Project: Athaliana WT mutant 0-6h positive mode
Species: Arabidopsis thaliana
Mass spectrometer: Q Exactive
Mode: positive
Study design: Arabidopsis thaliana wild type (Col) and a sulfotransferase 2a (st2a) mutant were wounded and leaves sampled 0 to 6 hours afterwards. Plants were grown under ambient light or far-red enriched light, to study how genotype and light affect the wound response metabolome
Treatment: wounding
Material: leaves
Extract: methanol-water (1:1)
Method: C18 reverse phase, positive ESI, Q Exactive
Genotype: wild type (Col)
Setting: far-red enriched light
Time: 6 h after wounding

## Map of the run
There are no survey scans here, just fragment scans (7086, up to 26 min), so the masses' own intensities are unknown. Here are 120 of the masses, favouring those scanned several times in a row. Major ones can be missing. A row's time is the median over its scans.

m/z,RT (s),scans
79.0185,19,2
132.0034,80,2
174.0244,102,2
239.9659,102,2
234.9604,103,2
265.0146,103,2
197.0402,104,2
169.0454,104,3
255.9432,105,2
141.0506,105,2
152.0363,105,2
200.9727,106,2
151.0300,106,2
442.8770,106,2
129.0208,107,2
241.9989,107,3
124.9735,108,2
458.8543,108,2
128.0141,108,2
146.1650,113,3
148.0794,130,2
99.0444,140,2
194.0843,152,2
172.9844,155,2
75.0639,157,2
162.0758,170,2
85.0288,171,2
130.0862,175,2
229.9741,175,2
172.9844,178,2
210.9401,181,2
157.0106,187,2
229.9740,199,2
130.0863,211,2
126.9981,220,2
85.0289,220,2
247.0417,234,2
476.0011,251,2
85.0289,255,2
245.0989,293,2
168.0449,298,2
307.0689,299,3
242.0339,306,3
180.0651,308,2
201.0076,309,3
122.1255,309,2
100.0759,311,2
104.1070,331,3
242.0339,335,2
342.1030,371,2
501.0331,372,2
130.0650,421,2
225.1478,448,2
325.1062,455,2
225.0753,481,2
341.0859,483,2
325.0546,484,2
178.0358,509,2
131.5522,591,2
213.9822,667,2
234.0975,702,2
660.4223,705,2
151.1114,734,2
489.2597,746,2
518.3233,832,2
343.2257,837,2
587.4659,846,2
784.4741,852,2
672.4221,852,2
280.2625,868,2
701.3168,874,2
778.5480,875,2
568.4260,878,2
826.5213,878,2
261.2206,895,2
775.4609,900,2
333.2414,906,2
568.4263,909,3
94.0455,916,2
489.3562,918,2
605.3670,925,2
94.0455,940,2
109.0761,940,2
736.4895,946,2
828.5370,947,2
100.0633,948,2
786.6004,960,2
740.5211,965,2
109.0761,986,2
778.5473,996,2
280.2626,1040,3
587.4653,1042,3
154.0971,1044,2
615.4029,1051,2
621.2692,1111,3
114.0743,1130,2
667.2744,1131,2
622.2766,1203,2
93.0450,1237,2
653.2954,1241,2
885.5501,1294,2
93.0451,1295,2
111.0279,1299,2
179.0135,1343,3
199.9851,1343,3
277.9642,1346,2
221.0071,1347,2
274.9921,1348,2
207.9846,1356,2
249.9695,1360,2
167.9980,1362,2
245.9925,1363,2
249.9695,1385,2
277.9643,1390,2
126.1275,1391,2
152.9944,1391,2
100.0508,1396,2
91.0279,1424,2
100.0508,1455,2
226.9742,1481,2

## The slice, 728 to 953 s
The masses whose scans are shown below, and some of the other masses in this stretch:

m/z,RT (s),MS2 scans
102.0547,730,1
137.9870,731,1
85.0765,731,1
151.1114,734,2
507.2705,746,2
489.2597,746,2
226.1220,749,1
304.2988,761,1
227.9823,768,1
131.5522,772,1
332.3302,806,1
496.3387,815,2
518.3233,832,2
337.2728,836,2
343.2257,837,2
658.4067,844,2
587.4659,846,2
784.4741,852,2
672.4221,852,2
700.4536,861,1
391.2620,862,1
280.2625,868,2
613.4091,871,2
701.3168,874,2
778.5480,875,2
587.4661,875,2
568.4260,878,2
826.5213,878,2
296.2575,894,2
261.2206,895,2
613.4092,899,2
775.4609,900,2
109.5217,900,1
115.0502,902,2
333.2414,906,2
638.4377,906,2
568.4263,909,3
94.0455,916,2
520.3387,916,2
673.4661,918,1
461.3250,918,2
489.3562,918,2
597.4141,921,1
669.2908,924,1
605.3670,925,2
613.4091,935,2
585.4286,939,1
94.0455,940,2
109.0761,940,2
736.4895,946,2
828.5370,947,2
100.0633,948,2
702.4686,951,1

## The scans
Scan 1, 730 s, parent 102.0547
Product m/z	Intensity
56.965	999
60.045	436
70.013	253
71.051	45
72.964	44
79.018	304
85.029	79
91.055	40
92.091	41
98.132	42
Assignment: Ion C4H8NO2+, likely [M+H]+ of C4H7NO2; structure open. Some main peaks are unassigned, so the spectrum may be mixed.

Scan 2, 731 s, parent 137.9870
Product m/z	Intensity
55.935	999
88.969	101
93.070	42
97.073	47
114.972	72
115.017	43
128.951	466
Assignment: Likely inorganic or metal-containing ion.

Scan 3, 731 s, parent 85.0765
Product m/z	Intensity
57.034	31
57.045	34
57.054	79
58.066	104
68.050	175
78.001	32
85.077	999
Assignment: Ion C4H9N2+, likely [M+H]+ of C4H8N2; structure open.
Peak assignments:
- 85.077 precursor
- 68.050 C4H6N+ loss of NH3
- 58.066 C3H8N+ loss of HCN
- 57.045 C2H5N2+ loss of C2H4

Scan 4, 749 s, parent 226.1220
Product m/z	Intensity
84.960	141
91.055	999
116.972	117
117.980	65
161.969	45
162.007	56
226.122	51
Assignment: Ion formula C15H16NO+; adduct and structure open. Class: Benzene and substituted derivatives.
Peak assignments:
- 226.122 precursor
- 91.055 C7H7+

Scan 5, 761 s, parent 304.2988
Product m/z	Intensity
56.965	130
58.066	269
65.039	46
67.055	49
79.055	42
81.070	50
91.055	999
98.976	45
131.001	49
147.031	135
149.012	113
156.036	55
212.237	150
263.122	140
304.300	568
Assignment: [M]+ of C21H38N; probably Benzododecinium, CCCCCCCCCCCC[N+](C)(C)Cc1ccccc1 or a near isomer. Class: Benzene and substituted derivatives.
Peak assignments:
- 304.300 precursor
- 212.237 C14H30N+ loss of C7H8
- 91.055 C7H7+
- 81.070 C6H9+
- 79.055 C6H7+
- 67.055 C5H7+
- 65.039 C5H5+
- 58.066 C3H8N+
Ranked candidates for C21H38N [M]+:
- Benzododecinium, CCCCCCCCCCCC[N+](C)(C)Cc1ccccc1 (44%)
- none of these (56%)

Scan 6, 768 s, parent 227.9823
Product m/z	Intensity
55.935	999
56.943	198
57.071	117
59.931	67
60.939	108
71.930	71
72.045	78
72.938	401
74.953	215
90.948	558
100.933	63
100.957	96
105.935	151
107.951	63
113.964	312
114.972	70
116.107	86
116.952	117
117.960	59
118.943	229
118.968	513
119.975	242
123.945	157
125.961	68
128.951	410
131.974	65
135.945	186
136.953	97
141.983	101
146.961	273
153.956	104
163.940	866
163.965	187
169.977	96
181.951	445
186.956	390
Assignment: Likely inorganic or metal-containing ion.

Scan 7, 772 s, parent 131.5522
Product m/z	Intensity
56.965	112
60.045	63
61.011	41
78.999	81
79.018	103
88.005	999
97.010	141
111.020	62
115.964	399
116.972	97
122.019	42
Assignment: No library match. No formula scored well.

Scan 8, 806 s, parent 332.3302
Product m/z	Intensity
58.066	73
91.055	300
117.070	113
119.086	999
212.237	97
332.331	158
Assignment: Tentative composition C23H42N+.
Peak assignments:
- 332.331 precursor
- 212.237 C14H30N+
- 119.086 C9H11+
- 117.070 C9H9+
- 91.055 C7H7+
- 58.066 C3H8N+
Ranked candidates for C23H42N [M]+:
- dodecyl-[(4-ethylphenyl)methyl]-dimethylazanium, CCCCCCCCCCCC[N+](C)(C)Cc1ccc(CC)cc1 (27%)
- Benzyl-dimethyl-tetradecylammonium, CCCCCCCCCCCCCC[N+](C)(C)Cc1ccccc1 (8%)
- dodecyl-dimethyl-(1-phenylpropan-2-yl)azanium, CCCCCCCCCCCC[N+](C)(C)C(C)Cc1ccccc1 (6%)
- none of these (59%)

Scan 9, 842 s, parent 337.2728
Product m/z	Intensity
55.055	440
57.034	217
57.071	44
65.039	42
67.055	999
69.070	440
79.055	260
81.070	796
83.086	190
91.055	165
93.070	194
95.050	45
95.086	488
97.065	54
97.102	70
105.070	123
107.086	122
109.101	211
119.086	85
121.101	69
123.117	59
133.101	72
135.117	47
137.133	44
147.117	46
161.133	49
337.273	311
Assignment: Ion formula C21H37O3+; adduct and structure open.
Peak assignments:
- 337.273 precursor
- 161.133 C12H17+
- 147.117 C11H15+
- 137.133 C10H17+
- 135.117 C10H15+
- 133.101 C10H13+
- 123.117 C9H15+
- 121.101 C9H13+
- 119.086 C9H11+
- 109.101 C8H13+
- 107.086 C8H11+
- 105.070 C8H9+
- 97.102 C7H13+
- 97.065 C6H9O+
- 95.086 C7H11+
- 95.050 C6H7O+
- 93.070 C7H9+
- 91.055 C7H7+
- 83.086 C6H11+
- 81.070 C6H9+
- 79.055 C6H7+
- 69.070 C5H9+
- 67.055 C5H7+
- 65.039 C5H5+
- 57.071 C4H9+
- 57.034 C3H5O+
- 55.055 C4H7+

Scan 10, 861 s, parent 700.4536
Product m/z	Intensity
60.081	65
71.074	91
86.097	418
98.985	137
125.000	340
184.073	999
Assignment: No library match. Candidate ion formulas, none certain: C37H67NO9P+ 0.63. The first would be C37H66NO9P as [M+H]+. If C37H67NO9P+: fragment formulas: 184.073 C5H15NO4P+, 125.000 C2H6O4P+, 98.985 H4O4P+, 86.097 C5H12N+, 60.081 C3H10N+.

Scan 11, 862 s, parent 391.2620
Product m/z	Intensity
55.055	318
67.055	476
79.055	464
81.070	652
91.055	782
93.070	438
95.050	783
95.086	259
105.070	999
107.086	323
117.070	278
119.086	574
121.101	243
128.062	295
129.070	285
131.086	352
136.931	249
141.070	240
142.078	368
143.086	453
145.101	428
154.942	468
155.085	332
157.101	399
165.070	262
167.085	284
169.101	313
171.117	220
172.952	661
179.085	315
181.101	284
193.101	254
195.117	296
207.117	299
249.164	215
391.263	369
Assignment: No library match. Candidate ion formulas, none certain: C27H35O2+ 0.81. If C27H35O2+: peaks explained: 249.164 C19H21+, 207.117 C16H15+, 195.117 C15H15+, 193.101 C15H13+, 181.101 C14H13+, 179.085 C14H11+, 171.117 C13H15+, 169.101 C13H13+, 167.085 C13H11+, 165.070 C13H9+, 157.101 C12H13+, 155.085 C12H11+, 145.101 C11H13+, 143.086 C11H11+, 141.070 C11H9+, 131.086 C10H11+, 129.070 C10H9+, 121.101 C9H13+, 119.086 C9H11+, 117.070 C9H9+, 107.086 C8H11+, 105.070 C8H9+, 95.086 C7H11+, 95.050 C6H7O+, 93.070 C7H9+, 91.055 C7H7+, 81.070 C6H9+, 79.055 C6H7+, 67.055 C5H7+, 55.055 C4H7+.

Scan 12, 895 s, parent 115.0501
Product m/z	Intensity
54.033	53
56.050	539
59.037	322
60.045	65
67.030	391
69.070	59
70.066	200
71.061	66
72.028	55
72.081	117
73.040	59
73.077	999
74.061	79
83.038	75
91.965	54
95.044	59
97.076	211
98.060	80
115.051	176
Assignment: Tentative composition C4H7N2O2+.

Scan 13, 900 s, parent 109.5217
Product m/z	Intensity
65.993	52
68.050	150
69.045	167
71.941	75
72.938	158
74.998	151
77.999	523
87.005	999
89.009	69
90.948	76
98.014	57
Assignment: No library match. No formula scored well.

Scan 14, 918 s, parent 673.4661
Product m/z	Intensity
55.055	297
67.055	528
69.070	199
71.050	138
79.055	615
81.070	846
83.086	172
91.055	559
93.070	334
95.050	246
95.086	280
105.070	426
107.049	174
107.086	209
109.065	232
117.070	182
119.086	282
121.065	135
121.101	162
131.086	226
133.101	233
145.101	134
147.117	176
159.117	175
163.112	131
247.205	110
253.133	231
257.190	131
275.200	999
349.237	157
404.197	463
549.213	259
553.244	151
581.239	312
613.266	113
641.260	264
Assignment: Ion formula C40H65O8+; adduct and structure open.
Peak assignments:
- 349.237 C21H33O4+
- 275.200 C18H27O2+
- 257.190 C18H25O+
- 247.205 C17H27O+
- 163.112 C11H15O+
- 159.117 C12H15+
- 147.117 C11H15+
- 145.101 C11H13+
- 133.101 C10H13+
- 131.086 C10H11+
- 121.101 C9H13+
- 121.065 C8H9O+
- 119.086 C9H11+
- 117.070 C9H9+
- 109.065 C7H9O+
- 107.086 C8H11+
- 107.049 C7H7O+
- 105.070 C8H9+
- 95.086 C7H11+
- 95.050 C6H7O+
- 93.070 C7H9+
- 91.055 C7H7+
- 83.086 C6H11+
- 81.070 C6H9+
- 79.055 C6H7+
- 71.050 C4H7O+
- 69.070 C5H9+
- 67.055 C5H7+
- 55.055 C4H7+

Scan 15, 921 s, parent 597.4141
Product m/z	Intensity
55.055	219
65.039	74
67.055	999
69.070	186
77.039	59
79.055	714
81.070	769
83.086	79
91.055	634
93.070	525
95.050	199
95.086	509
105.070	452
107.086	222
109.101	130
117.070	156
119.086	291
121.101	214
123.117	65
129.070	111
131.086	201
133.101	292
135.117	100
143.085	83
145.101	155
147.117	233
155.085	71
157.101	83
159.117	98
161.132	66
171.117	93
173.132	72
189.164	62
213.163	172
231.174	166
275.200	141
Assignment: Tentative composition C37H57O6+.
Peak assignments:
- 275.200 C18H27O2+
- 231.174 C16H23O+
- 213.163 C16H21+
- 189.164 C14H21+
- 173.132 C13H17+
- 171.117 C13H15+
- 161.132 C12H17+
- 159.117 C12H15+
- 157.101 C12H13+
- 155.085 C12H11+
- 147.117 C11H15+
- 145.101 C11H13+
- 143.085 C11H11+
- 135.117 C10H15+
- 133.101 C10H13+
- 131.086 C10H11+
- 129.070 C10H9+
- 123.117 C9H15+
- 121.101 C9H13+
- 119.086 C9H11+
- 117.070 C9H9+
- 109.101 C8H13+
- 107.086 C8H11+
- 105.070 C8H9+
- 95.086 C7H11+
- 95.050 C6H7O+
- 93.070 C7H9+
- 91.055 C7H7+
- 83.086 C6H11+
- 81.070 C6H9+
- 79.055 C6H7+
- 77.039 C6H5+
- 69.070 C5H9+
- 67.055 C5H7+
- 65.039 C5H5+
- 55.055 C4H7+

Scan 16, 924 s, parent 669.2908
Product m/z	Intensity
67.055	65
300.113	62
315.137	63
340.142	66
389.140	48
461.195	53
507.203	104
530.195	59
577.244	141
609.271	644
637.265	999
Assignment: Ion C37H41N4O8+, likely [M+H]+ of C37H40N4O8; structure open. Class: Tetrapyrroles and derivatives.
Peak assignments:
- 637.265 C36H37N4O7+ loss of CH4O
- 609.271 C35H37N4O6+ loss of C2H4O2
- 530.195 C29H28N3O7+
- 67.055 C5H7+
Ranked candidates for C37H40N4O8 [M+H]+:
- CCC1=C(C)C2=Cc3[nH]c(c(C)c3C(C)=O)C=C3N=C(C(=C(O)C(=O)OC)C4=NC(=CC1=N2)C(C)=C4C(=O)OC)C(CCC(=O)OC)C3C (22%)
- none of these (78%)

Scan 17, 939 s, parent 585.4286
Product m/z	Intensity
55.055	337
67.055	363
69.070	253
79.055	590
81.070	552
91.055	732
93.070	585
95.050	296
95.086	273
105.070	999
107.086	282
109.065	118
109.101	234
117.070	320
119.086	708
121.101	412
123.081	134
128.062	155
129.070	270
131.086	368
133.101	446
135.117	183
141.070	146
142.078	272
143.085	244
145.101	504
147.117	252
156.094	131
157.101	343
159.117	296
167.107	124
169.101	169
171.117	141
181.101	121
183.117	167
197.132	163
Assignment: Ion formula C40H57O3+; adduct and structure open. Class: Prenol lipids.
Peak assignments:
- 197.132 C15H17+
- 183.117 C14H15+
- 181.101 C14H13+
- 171.117 C13H15+
- 169.101 C13H13+
- 167.107 C10H15O2+
- 159.117 C12H15+
- 157.101 C12H13+
- 156.094 C12H12+•
- 147.117 C11H15+
- 145.101 C11H13+
- 143.085 C11H11+
- 142.078 C11H10+•
- 141.070 C11H9+
- 135.117 C10H15+
- 133.101 C10H13+
- 131.086 C10H11+
- 129.070 C10H9+
- 128.062 C10H8+•
- 123.081 C8H11O+
- 121.101 C9H13+
- 119.086 C9H11+
- 117.070 C9H9+
- 109.101 C8H13+
- 109.065 C7H9O+
- 107.086 C8H11+
- 105.070 C8H9+
- 95.086 C7H11+
- 95.050 C6H7O+
- 93.070 C7H9+
- 91.055 C7H7+
- 81.070 C6H9+
- 79.055 C6H7+
- 69.070 C5H9+
- 67.055 C5H7+
- 55.055 C4H7+

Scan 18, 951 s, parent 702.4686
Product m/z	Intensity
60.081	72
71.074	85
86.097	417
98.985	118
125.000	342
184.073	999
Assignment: Tentative composition C37H69NO9P+.
Peak assignments:
- 184.073 C5H15NO4P+
- 125.000 C2H6O4P+
- 98.985 H4O4P+
- 86.097 C5H12N+
- 60.081 C3H10N+

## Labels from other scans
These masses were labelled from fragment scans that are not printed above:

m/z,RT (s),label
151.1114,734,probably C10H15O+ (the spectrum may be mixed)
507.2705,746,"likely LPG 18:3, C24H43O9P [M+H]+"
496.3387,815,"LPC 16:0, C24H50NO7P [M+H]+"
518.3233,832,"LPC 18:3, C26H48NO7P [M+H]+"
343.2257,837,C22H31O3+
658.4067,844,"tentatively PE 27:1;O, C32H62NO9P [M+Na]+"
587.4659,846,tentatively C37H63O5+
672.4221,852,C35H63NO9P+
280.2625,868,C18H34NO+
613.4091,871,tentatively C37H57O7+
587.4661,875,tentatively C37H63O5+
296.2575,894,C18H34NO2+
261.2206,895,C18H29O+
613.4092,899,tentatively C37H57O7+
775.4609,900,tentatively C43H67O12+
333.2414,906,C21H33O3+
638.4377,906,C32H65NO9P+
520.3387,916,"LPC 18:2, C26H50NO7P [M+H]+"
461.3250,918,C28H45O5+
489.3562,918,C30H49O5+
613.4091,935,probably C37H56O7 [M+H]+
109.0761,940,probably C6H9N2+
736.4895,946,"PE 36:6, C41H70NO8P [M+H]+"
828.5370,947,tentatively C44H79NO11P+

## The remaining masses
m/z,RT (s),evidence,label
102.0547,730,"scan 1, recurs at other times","probably C4H7NO2 [M+H]+ (the spectrum may be mixed) (perhaps background, or a peak's tail)"
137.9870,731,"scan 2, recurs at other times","probably an inorganic or metal-containing ion (perhaps background, or a peak's tail)"
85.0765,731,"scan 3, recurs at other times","probably C4H8N2 [M+H]+ (perhaps background, or a peak's tail)"
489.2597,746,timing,probably [M+H-H2O]+ of the molecule that gives 507.2705 (likely LPG 18:3)
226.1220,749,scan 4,C15H16NO+
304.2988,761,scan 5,"likely Benzododecinium or an isomer, C21H38N [M]+, usually a lab contaminant"
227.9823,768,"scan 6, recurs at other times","probably an inorganic or metal-containing ion (perhaps background, or a peak's tail)"
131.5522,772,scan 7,unassigned
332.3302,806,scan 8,tentatively C23H42N+
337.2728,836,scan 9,C21H37O3+
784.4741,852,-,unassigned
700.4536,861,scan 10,unassigned
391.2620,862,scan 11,unassigned
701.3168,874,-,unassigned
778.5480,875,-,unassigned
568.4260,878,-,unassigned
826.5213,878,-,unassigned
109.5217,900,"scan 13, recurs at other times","unassigned (perhaps background, or a peak's tail)"
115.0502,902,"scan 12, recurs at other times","tentatively C4H7N2O2+ (perhaps background, or a peak's tail)"
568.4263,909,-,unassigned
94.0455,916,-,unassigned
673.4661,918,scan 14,C40H65O8+
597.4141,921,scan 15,tentatively C37H57O6+
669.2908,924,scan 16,probably C37H40N4O8 [M+H]+
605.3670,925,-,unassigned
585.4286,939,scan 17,C40H57O3+
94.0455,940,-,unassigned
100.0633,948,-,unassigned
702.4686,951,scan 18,tentatively C37H69NO9P+

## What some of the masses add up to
- At 746 s, 2 masses probably come from one molecule, likely LPG 18:3 (C24H43O9P): 507.2705 [M+H]+ and 489.2597 [M+H-H2O]+.